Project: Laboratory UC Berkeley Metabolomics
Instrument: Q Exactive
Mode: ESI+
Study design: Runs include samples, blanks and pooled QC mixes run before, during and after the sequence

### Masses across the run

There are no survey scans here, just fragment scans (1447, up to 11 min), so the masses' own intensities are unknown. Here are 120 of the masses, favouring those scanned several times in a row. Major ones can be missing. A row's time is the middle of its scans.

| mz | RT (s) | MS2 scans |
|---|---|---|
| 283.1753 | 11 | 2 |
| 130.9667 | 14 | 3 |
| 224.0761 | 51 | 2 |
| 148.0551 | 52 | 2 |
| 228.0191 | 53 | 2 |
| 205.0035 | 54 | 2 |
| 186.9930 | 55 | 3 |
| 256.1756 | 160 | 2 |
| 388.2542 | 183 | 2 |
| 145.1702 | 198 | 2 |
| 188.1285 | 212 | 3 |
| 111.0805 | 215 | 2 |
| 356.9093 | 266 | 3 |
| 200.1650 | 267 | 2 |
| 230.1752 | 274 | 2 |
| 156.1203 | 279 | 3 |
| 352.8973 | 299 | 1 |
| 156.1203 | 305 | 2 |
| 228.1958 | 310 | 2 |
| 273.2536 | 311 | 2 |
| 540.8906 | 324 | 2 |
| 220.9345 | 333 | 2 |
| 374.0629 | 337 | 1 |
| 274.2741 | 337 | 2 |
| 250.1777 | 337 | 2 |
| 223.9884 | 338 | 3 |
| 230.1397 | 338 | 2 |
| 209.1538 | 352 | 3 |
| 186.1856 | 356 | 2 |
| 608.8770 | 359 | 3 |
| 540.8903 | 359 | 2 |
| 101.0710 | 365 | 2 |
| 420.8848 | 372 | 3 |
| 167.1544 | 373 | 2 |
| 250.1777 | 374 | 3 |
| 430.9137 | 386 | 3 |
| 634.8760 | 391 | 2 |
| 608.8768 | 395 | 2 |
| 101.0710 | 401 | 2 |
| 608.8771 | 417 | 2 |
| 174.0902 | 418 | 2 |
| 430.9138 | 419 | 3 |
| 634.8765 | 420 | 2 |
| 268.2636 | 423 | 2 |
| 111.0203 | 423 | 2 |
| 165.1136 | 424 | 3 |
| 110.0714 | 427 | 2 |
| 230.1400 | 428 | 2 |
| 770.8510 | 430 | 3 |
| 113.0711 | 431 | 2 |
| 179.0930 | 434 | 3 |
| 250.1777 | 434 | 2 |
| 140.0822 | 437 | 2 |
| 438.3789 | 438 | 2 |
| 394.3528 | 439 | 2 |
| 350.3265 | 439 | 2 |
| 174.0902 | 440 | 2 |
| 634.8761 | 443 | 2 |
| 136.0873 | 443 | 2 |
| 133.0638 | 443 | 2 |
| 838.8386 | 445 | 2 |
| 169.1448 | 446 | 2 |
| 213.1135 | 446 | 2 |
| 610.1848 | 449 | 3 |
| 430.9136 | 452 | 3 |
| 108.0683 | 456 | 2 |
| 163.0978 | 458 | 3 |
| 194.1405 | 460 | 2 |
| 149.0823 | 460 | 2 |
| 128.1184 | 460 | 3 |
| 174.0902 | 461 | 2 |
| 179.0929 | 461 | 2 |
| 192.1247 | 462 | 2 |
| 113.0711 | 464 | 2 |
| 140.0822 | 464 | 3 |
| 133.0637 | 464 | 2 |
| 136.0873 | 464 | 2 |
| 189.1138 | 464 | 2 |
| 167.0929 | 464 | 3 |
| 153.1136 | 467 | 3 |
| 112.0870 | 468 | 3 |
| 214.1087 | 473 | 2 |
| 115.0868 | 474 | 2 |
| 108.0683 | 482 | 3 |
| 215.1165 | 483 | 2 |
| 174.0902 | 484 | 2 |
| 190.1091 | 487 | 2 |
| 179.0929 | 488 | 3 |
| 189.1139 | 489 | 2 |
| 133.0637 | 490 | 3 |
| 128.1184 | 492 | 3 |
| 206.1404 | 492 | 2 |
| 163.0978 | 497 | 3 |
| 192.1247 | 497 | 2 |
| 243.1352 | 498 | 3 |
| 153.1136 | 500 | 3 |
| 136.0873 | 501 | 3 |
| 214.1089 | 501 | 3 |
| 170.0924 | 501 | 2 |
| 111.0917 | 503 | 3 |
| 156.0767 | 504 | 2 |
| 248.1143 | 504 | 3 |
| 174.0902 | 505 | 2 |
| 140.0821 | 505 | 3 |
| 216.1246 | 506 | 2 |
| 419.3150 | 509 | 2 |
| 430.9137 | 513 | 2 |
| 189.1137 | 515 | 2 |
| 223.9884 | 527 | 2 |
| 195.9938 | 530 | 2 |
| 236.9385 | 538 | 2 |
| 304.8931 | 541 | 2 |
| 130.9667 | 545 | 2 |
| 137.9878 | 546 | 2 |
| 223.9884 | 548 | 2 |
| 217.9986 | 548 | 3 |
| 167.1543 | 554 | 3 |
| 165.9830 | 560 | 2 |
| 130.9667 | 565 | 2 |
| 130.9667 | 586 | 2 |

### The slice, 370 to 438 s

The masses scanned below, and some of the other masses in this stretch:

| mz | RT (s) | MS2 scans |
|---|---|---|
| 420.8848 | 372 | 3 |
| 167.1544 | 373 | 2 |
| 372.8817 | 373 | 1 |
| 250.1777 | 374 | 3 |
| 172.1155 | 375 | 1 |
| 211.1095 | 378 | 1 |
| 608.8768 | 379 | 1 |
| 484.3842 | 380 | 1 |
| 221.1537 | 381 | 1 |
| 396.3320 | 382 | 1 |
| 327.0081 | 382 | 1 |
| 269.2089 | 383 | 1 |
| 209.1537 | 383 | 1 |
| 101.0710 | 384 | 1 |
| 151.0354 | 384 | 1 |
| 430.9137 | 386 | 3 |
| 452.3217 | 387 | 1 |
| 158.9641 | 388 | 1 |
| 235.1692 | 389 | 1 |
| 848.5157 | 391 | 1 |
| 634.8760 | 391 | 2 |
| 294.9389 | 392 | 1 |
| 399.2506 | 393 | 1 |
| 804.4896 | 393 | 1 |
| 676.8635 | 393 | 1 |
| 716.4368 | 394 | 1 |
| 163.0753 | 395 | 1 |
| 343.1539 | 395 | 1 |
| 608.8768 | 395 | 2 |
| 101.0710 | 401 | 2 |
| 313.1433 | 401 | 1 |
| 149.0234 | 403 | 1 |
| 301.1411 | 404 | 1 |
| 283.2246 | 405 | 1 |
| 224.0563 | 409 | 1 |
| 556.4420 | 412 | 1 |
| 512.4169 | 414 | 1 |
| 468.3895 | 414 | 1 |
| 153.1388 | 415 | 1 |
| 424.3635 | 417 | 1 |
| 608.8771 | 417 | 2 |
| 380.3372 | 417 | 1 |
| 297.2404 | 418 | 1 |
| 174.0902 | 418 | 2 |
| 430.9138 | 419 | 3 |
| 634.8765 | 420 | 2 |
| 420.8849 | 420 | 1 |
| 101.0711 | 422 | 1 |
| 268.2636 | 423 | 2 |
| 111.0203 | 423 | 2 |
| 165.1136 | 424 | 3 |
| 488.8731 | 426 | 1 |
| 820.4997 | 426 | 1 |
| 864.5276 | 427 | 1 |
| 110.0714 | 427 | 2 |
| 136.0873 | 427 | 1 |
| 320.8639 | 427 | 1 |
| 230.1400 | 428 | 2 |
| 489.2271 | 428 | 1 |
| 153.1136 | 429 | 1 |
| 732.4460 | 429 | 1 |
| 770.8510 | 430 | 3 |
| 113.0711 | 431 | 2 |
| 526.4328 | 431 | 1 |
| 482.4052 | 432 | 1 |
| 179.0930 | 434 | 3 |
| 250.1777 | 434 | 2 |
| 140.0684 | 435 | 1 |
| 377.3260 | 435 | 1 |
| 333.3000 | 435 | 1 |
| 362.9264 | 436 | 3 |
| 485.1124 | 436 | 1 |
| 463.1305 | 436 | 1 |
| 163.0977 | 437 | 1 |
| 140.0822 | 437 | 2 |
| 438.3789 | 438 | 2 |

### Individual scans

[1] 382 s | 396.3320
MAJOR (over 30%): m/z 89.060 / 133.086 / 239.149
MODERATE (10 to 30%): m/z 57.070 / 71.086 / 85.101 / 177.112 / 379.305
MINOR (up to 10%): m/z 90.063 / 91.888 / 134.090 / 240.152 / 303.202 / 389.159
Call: Tentatively 2-[2-[2-[2-(2-decoxyethoxy)ethoxy]ethoxy]ethoxy]ethanol, CCCCCCCCCCOCCOCCOCCOCCOCCO or a related isomer (C20H42O6, [M+NH4]+).
Fragment ions:
57.070 = C4H9+
71.086 = C5H11+
85.101 = C6H13+
89.060 = C4H9O2+
133.086 = C6H13O3+
177.112 = C8H17O4+
239.149 = C10H23O6+ loss of C10H23N
379.305 = C20H43O6+ loss of NH3

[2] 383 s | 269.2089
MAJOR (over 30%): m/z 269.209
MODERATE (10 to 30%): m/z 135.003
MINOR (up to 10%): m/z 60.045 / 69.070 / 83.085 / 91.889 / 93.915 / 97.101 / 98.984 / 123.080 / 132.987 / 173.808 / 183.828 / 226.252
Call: Composition C14H30NaO3+; not identified further. Another ion of the same compound would help confirm this.

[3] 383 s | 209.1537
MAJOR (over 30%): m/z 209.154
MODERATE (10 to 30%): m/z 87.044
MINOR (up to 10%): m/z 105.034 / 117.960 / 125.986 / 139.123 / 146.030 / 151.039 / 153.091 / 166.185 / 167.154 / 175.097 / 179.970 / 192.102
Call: Mass differences fit C4H8 to 153.091. Low-mass fragments fit 167.154 C10H19N2+, 139.123 C8H15N2+, 87.044 C4H7O2+. No confident formula. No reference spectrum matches.

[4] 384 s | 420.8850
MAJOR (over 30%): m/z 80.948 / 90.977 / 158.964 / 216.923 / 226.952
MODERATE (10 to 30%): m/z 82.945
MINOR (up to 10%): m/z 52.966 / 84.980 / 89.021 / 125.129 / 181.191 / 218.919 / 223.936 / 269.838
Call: Reads as inorganic or metal-containing ion.

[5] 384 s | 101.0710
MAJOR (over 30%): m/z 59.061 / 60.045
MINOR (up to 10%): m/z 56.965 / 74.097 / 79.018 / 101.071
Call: Tentative composition C4H9N2O+.
Fragment ions:
59.061 = C2H7N2+ loss of C2H2O
60.045 = C2H6NO+ loss of C2H3N
101.071 = precursor

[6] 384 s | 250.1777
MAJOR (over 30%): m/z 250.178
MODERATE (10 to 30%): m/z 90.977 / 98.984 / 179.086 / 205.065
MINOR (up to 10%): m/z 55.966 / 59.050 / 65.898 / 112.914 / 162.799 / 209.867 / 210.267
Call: Tentative composition C13H25NNaO2+. A better scan would help confirm this.

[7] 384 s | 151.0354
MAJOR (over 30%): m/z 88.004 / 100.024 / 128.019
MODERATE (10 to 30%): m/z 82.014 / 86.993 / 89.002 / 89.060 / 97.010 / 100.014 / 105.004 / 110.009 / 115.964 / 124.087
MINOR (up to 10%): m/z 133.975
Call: Likely magnesium adduct ion: MgC5H7N2O2+. A better scan would help confirm this.

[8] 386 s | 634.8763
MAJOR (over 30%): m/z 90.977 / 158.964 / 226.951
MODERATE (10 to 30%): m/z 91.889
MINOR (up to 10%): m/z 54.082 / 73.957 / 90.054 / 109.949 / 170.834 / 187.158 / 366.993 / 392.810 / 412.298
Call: Reads as salt cluster ion.

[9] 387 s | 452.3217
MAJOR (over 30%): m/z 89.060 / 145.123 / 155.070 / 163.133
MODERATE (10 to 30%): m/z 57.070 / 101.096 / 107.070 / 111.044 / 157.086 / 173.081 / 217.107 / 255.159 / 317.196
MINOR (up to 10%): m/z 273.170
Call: [M+NH4]+ of C22H42O8, probably Bis[2-(2-butoxyethoxy)ethyl] hexandioate, CCCCOCCOCCOC(=O)CCCCC(=O)OCCOCCOCCCC.
Candidates for C22H42O8 [M+NH4]+, with the chance of each:
Bis[2-(2-butoxyethoxy)ethyl] hexandioate, CCCCOCCOCCOC(=O)CCCCC(=O)OCCOCCOCCCC 0.70
bis[2-(2-butoxyethoxy)ethyl] 2-propylpropanedioate, CCCCOCCOCCOC(=O)C(CCC)C(=O)OCCOCCOCCCC 0.03
something else 0.27
Fragment ions:
57.070 = C4H9+
89.060 = C4H9O2+
101.096 = C6H13O+
107.070 = C4H11O3+
111.044 = C6H7O2+
145.123 = C8H17O2+
155.070 = C8H11O3+
157.086 = C8H13O3+
163.133 = C8H19O3+
173.081 = C8H13O4+
217.107 = C10H17O5+

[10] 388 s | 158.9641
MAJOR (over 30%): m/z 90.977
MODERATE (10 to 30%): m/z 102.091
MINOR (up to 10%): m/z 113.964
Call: Reads as salt cluster ion.

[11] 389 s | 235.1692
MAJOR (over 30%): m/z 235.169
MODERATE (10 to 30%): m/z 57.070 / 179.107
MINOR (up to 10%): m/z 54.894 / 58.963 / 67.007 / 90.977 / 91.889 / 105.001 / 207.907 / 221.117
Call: [M+H]+ of C15H22O2, probably 3,5-Ditert-butyl-4-hydroxybenzaldehyde, CC(C)(C)c1cc(C=O)cc(C(C)(C)C)c1O.
Candidates for C15H22O2 [M+H]+, with the chance of each:
3,5-Ditert-butyl-4-hydroxybenzaldehyde, CC(C)(C)c1cc(C=O)cc(C(C)(C)C)c1O 0.81
3,5-Di-tert-butylsalicylaldehyde, CC(C)(C)c1cc(C=O)c(O)c(C(C)(C)C)c1 0.08
something else 0.11
Fragment ions:
57.070 = C4H9+ loss of C11H14O2
179.107 = C11H15O2+ loss of C4H8
235.169 = precursor

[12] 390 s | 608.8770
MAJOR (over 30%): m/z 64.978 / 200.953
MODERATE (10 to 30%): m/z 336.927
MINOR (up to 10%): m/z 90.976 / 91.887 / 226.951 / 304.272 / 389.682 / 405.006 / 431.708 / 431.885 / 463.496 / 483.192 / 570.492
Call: Reads as inorganic or metal-containing ion.

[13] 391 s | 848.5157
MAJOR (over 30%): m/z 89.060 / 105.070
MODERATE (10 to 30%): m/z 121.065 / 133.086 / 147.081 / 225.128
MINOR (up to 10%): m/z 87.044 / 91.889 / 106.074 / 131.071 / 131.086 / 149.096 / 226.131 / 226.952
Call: C46H74NO13+; most likely C46H70O13 as [M+NH4]+. No structure assigned.
Candidates for C46H70O13 [M+NH4]+, with the chance of each:
CC(OCCOCCOCCOCCOCCOCCOCCOCCOCCOCCOCCOCCOc1ccc(C(C)c2ccccc2)cc1)c1ccccc1 (in silico) 0.11
something else 0.89
Fragment ions:
87.044 = C4H7O2+
105.070 = C8H9+
121.065 = C8H9O+
131.071 = C6H11O3+
131.086 = C10H11+
147.081 = C10H11O+
149.096 = C10H13O+
225.128 = C16H17O+

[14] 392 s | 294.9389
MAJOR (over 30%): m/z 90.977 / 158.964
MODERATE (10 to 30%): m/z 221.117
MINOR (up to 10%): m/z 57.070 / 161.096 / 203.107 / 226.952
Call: Reads as salt cluster ion.

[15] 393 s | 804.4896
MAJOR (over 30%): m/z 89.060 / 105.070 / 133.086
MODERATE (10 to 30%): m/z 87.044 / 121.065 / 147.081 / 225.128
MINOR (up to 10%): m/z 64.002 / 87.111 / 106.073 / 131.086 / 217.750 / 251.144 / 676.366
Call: C44H70NO12+; most likely C44H66O12 as [M+NH4]+. No structure assigned.
Fragment ions:
87.044 = C4H7O2+
105.070 = C8H9+
121.065 = C8H9O+
131.086 = C10H11+
147.081 = C10H11O+
225.128 = C16H17O+
251.144 = C18H19O+

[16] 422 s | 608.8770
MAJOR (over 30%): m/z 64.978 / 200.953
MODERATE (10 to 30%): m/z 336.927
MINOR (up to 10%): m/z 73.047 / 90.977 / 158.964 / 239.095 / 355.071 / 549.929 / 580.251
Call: Reads as inorganic or metal-containing ion.

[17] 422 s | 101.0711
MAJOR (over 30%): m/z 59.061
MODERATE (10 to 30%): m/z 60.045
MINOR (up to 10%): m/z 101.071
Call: C4H9N2O+; most likely C4H8N2O as [M+H]+. No structure assigned.
Candidates for C4H8N2O [M+H]+, with the chance of each:
N-(1-aminoethylidene)acetamide, CC(=O)N=C(C)N 0.20
N-(methyliminomethyl)acetamide, CN=CNC(C)=O 0.05
something else 0.75
Fragment ions:
59.061 = C2H7N2+ loss of C2H2O
60.045 = C2H6NO+ loss of C2H3N
101.071 = precursor

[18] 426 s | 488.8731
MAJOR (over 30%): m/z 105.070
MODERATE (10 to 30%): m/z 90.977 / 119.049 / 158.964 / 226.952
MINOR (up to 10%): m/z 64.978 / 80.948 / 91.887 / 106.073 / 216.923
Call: Reads as inorganic or metal-containing ion.

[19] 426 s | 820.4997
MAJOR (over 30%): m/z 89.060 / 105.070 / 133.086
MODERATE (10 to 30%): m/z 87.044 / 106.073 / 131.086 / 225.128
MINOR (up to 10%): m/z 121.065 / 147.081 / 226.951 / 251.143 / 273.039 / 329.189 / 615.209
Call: Low-mass fragments fit 133.086 C6H13O3+, 131.086 C10H11+, 121.065 C8H9O+, 105.070 C8H9+, 89.060 C4H9O2+, 87.044 C4H7O2+. Possible markers: 133.086 (polyethylene glycol unit), 89.060 (polyethylene glycol unit). No confident formula. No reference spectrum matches.

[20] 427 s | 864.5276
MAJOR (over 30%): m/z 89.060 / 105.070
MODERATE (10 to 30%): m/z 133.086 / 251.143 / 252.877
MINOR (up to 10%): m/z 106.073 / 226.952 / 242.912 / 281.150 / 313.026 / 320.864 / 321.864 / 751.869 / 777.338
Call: Low-mass fragments fit 133.086 C6H13O3+, 105.070 C8H9+, 89.060 C4H9O2+. Possible markers: 133.086 (polyethylene glycol unit), 89.060 (polyethylene glycol unit). No confident formula. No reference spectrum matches.

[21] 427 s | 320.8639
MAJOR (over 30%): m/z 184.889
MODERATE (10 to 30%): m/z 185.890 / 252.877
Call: Reads as inorganic or metal-containing ion.

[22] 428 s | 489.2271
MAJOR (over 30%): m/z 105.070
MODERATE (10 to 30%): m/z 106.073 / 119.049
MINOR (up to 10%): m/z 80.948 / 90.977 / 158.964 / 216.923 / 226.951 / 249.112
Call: Tentative composition C30H33O6+. Another ion of the same compound would help confirm this.
Fragment ions:
105.070 = C8H9+
119.049 = C8H7O+

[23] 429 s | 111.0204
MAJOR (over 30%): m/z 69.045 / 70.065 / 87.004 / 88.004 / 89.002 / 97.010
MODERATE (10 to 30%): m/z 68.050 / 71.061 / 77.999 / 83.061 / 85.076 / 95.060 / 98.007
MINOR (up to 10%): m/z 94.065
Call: No confident formula. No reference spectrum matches.

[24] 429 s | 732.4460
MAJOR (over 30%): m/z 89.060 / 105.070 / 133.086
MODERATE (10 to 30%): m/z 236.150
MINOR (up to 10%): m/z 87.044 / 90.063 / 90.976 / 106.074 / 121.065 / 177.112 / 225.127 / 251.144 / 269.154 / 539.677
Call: Low-mass fragments fit 133.086 C6H13O3+, 121.065 C8H9O+, 105.070 C8H9+, 89.060 C4H9O2+, 87.044 C4H7O2+. Possible markers: 133.086 (polyethylene glycol unit), 89.060 (polyethylene glycol unit). No confident formula. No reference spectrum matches.

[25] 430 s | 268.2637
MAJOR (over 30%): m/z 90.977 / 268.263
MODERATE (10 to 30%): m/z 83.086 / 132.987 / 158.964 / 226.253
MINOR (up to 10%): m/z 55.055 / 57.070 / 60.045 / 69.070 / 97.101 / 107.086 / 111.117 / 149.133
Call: Tentative composition C17H34NO+. A better scan would help confirm this. Much of the strong signal is not assigned to this ion.

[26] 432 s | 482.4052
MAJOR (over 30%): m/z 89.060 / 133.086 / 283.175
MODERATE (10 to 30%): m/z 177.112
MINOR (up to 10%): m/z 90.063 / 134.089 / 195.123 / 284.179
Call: C25H56NO7+; most likely C25H52O7 as [M+NH4]+. No structure assigned.
Candidates for C25H52O7 [M+NH4]+, with the chance of each:
CCCCCCCCCCCCCOCCOCCOCCOCCOCCOCCO 0.27
CCCCCCCCCCCC(C)OCCOCCOCCOCCOCCOCCO (in silico) 0.08
something else 0.65
Fragment ions:
195.123 = C8H19O5+
283.175 = C12H27O7+ loss of C13H29N

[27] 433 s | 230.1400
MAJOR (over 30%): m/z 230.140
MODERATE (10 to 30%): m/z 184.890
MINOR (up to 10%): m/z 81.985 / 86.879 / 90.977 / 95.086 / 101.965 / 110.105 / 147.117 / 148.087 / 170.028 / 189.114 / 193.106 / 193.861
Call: Composition C12H16N5+; not identified further. A better scan would help confirm this.

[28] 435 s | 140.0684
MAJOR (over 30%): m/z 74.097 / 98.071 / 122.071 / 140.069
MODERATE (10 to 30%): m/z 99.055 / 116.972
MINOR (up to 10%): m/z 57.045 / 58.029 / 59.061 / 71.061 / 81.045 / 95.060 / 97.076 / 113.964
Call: Low-mass fragments fit 99.055 C4H7N2O+, 98.071 C4H8N3+, 95.060 C5H7N2+, 81.045 C4H5N2+, 71.061 C3H7N2+, 59.061 C2H7N2+, 58.029 C2H4NO+. No confident formula. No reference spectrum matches.

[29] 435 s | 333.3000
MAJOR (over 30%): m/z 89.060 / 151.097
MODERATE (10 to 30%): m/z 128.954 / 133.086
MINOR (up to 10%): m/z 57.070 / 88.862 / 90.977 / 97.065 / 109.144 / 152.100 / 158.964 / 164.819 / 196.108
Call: Tentatively 2-[2-(2-tridecoxyethoxy)ethoxy]ethanol, CCCCCCCCCCCCCOCCOCCOCCO or a related isomer (C19H40O4, [M+H]+).
Fragment ions:
57.070 = C4H9+
97.065 = C6H9O+
151.097 = C6H15O4+ loss of C13H26

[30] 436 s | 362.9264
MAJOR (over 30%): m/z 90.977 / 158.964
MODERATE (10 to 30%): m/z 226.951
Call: Reads as salt cluster ion.

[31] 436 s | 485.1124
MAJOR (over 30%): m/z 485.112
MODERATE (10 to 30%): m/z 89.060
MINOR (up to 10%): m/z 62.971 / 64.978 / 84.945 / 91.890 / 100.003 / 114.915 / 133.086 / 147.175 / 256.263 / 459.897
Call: Composition C23H21F3N2NaO3S+; not identified further. Another ion of the same compound would help confirm this.

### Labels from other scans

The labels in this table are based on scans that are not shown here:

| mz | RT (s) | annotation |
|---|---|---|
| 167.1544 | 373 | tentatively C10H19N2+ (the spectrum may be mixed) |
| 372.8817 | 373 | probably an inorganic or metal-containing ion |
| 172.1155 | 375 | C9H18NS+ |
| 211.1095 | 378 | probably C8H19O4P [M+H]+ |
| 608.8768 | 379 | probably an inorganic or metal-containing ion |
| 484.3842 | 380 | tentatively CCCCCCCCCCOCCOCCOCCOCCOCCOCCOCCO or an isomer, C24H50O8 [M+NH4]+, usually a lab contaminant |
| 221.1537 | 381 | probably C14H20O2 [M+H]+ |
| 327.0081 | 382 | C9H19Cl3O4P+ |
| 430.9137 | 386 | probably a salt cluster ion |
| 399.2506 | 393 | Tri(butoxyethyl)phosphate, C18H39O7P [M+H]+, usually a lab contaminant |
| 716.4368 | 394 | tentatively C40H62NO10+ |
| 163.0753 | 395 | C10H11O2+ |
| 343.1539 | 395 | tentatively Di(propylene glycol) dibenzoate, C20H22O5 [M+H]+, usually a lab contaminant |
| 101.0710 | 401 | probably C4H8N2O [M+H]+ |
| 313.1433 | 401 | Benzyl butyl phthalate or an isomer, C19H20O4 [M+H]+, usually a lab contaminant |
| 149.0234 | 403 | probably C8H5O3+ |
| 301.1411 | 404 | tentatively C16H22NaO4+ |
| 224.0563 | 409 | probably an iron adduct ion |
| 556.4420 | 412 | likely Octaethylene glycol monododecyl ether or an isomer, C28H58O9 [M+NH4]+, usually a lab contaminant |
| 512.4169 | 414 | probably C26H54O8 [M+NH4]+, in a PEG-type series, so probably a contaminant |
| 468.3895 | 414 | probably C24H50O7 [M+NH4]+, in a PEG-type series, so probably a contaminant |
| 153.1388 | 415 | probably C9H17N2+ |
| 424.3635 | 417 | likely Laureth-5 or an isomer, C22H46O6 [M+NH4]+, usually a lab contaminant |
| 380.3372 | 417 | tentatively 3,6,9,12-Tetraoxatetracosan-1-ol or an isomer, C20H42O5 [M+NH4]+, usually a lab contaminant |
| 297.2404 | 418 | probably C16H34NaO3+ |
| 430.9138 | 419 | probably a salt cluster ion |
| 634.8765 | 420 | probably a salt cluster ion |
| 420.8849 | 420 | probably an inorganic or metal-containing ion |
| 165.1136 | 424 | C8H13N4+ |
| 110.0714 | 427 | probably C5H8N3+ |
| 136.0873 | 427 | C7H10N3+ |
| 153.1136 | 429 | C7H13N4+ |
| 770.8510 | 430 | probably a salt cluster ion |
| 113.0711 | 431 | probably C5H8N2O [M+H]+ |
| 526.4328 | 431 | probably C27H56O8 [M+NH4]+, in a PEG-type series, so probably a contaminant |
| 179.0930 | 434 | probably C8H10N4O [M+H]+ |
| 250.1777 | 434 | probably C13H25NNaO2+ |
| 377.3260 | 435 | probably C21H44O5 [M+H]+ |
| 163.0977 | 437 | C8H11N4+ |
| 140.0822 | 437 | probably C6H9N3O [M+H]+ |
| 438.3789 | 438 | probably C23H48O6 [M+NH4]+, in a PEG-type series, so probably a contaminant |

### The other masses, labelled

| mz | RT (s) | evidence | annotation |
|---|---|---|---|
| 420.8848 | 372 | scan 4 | probably an inorganic or metal-containing ion |
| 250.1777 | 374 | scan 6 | tentatively C13H25NNaO2+ |
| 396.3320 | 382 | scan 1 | tentatively 2-[2-[2-[2-(2-decoxyethoxy)ethoxy]ethoxy]ethoxy]ethanol or an isomer, C20H42O6 [M+NH4]+, usually a lab contaminant |
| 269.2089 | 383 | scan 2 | probably C14H30NaO3+ |
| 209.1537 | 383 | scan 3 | unknown |
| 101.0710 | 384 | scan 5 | tentatively C4H9N2O+ |
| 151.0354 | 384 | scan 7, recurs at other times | probably a magnesium adduct ion (perhaps background, or a peak's tail) |
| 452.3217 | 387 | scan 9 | likely Bis[2-(2-butoxyethoxy)ethyl] hexandioate, C22H42O8 [M+NH4]+, usually a lab contaminant |
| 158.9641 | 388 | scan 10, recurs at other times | probably a salt cluster ion (perhaps background, or a peak's tail) |
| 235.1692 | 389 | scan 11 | likely 3,5-Ditert-butyl-4-hydroxybenzaldehyde, C15H22O2 [M+H]+, usually a lab contaminant |
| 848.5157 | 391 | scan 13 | probably C46H70O13 [M+NH4]+ |
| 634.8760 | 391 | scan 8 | probably a salt cluster ion |
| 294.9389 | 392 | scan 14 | probably a salt cluster ion |
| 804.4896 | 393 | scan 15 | probably C44H66O12 [M+NH4]+ |
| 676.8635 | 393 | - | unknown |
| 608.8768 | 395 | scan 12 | probably an inorganic or metal-containing ion |
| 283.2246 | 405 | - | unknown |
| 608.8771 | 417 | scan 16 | probably an inorganic or metal-containing ion |
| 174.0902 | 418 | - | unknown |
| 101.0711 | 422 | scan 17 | probably C4H8N2O [M+H]+ |
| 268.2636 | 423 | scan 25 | tentatively C17H34NO+ (the spectrum may be mixed) |
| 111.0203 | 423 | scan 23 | unknown |
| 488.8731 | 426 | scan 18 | probably an inorganic or metal-containing ion |
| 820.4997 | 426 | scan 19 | unknown |
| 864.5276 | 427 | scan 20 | unknown |
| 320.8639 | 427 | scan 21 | probably an inorganic or metal-containing ion |
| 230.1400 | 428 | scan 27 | probably C12H16N5+ |
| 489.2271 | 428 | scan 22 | tentatively C30H33O6+ |
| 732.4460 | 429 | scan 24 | unknown |
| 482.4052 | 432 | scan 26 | probably C25H52O7 [M+NH4]+, in a PEG-type series, so probably a contaminant |
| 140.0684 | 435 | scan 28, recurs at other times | unknown (perhaps background, or a peak's tail) |
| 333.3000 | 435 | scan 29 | tentatively 2-[2-(2-tridecoxyethoxy)ethoxy]ethanol or an isomer, C19H40O4 [M+H]+, usually a lab contaminant |
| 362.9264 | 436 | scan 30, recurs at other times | probably a salt cluster ion (perhaps background, or a peak's tail) |
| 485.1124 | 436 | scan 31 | probably C23H21F3N2NaO3S+ |
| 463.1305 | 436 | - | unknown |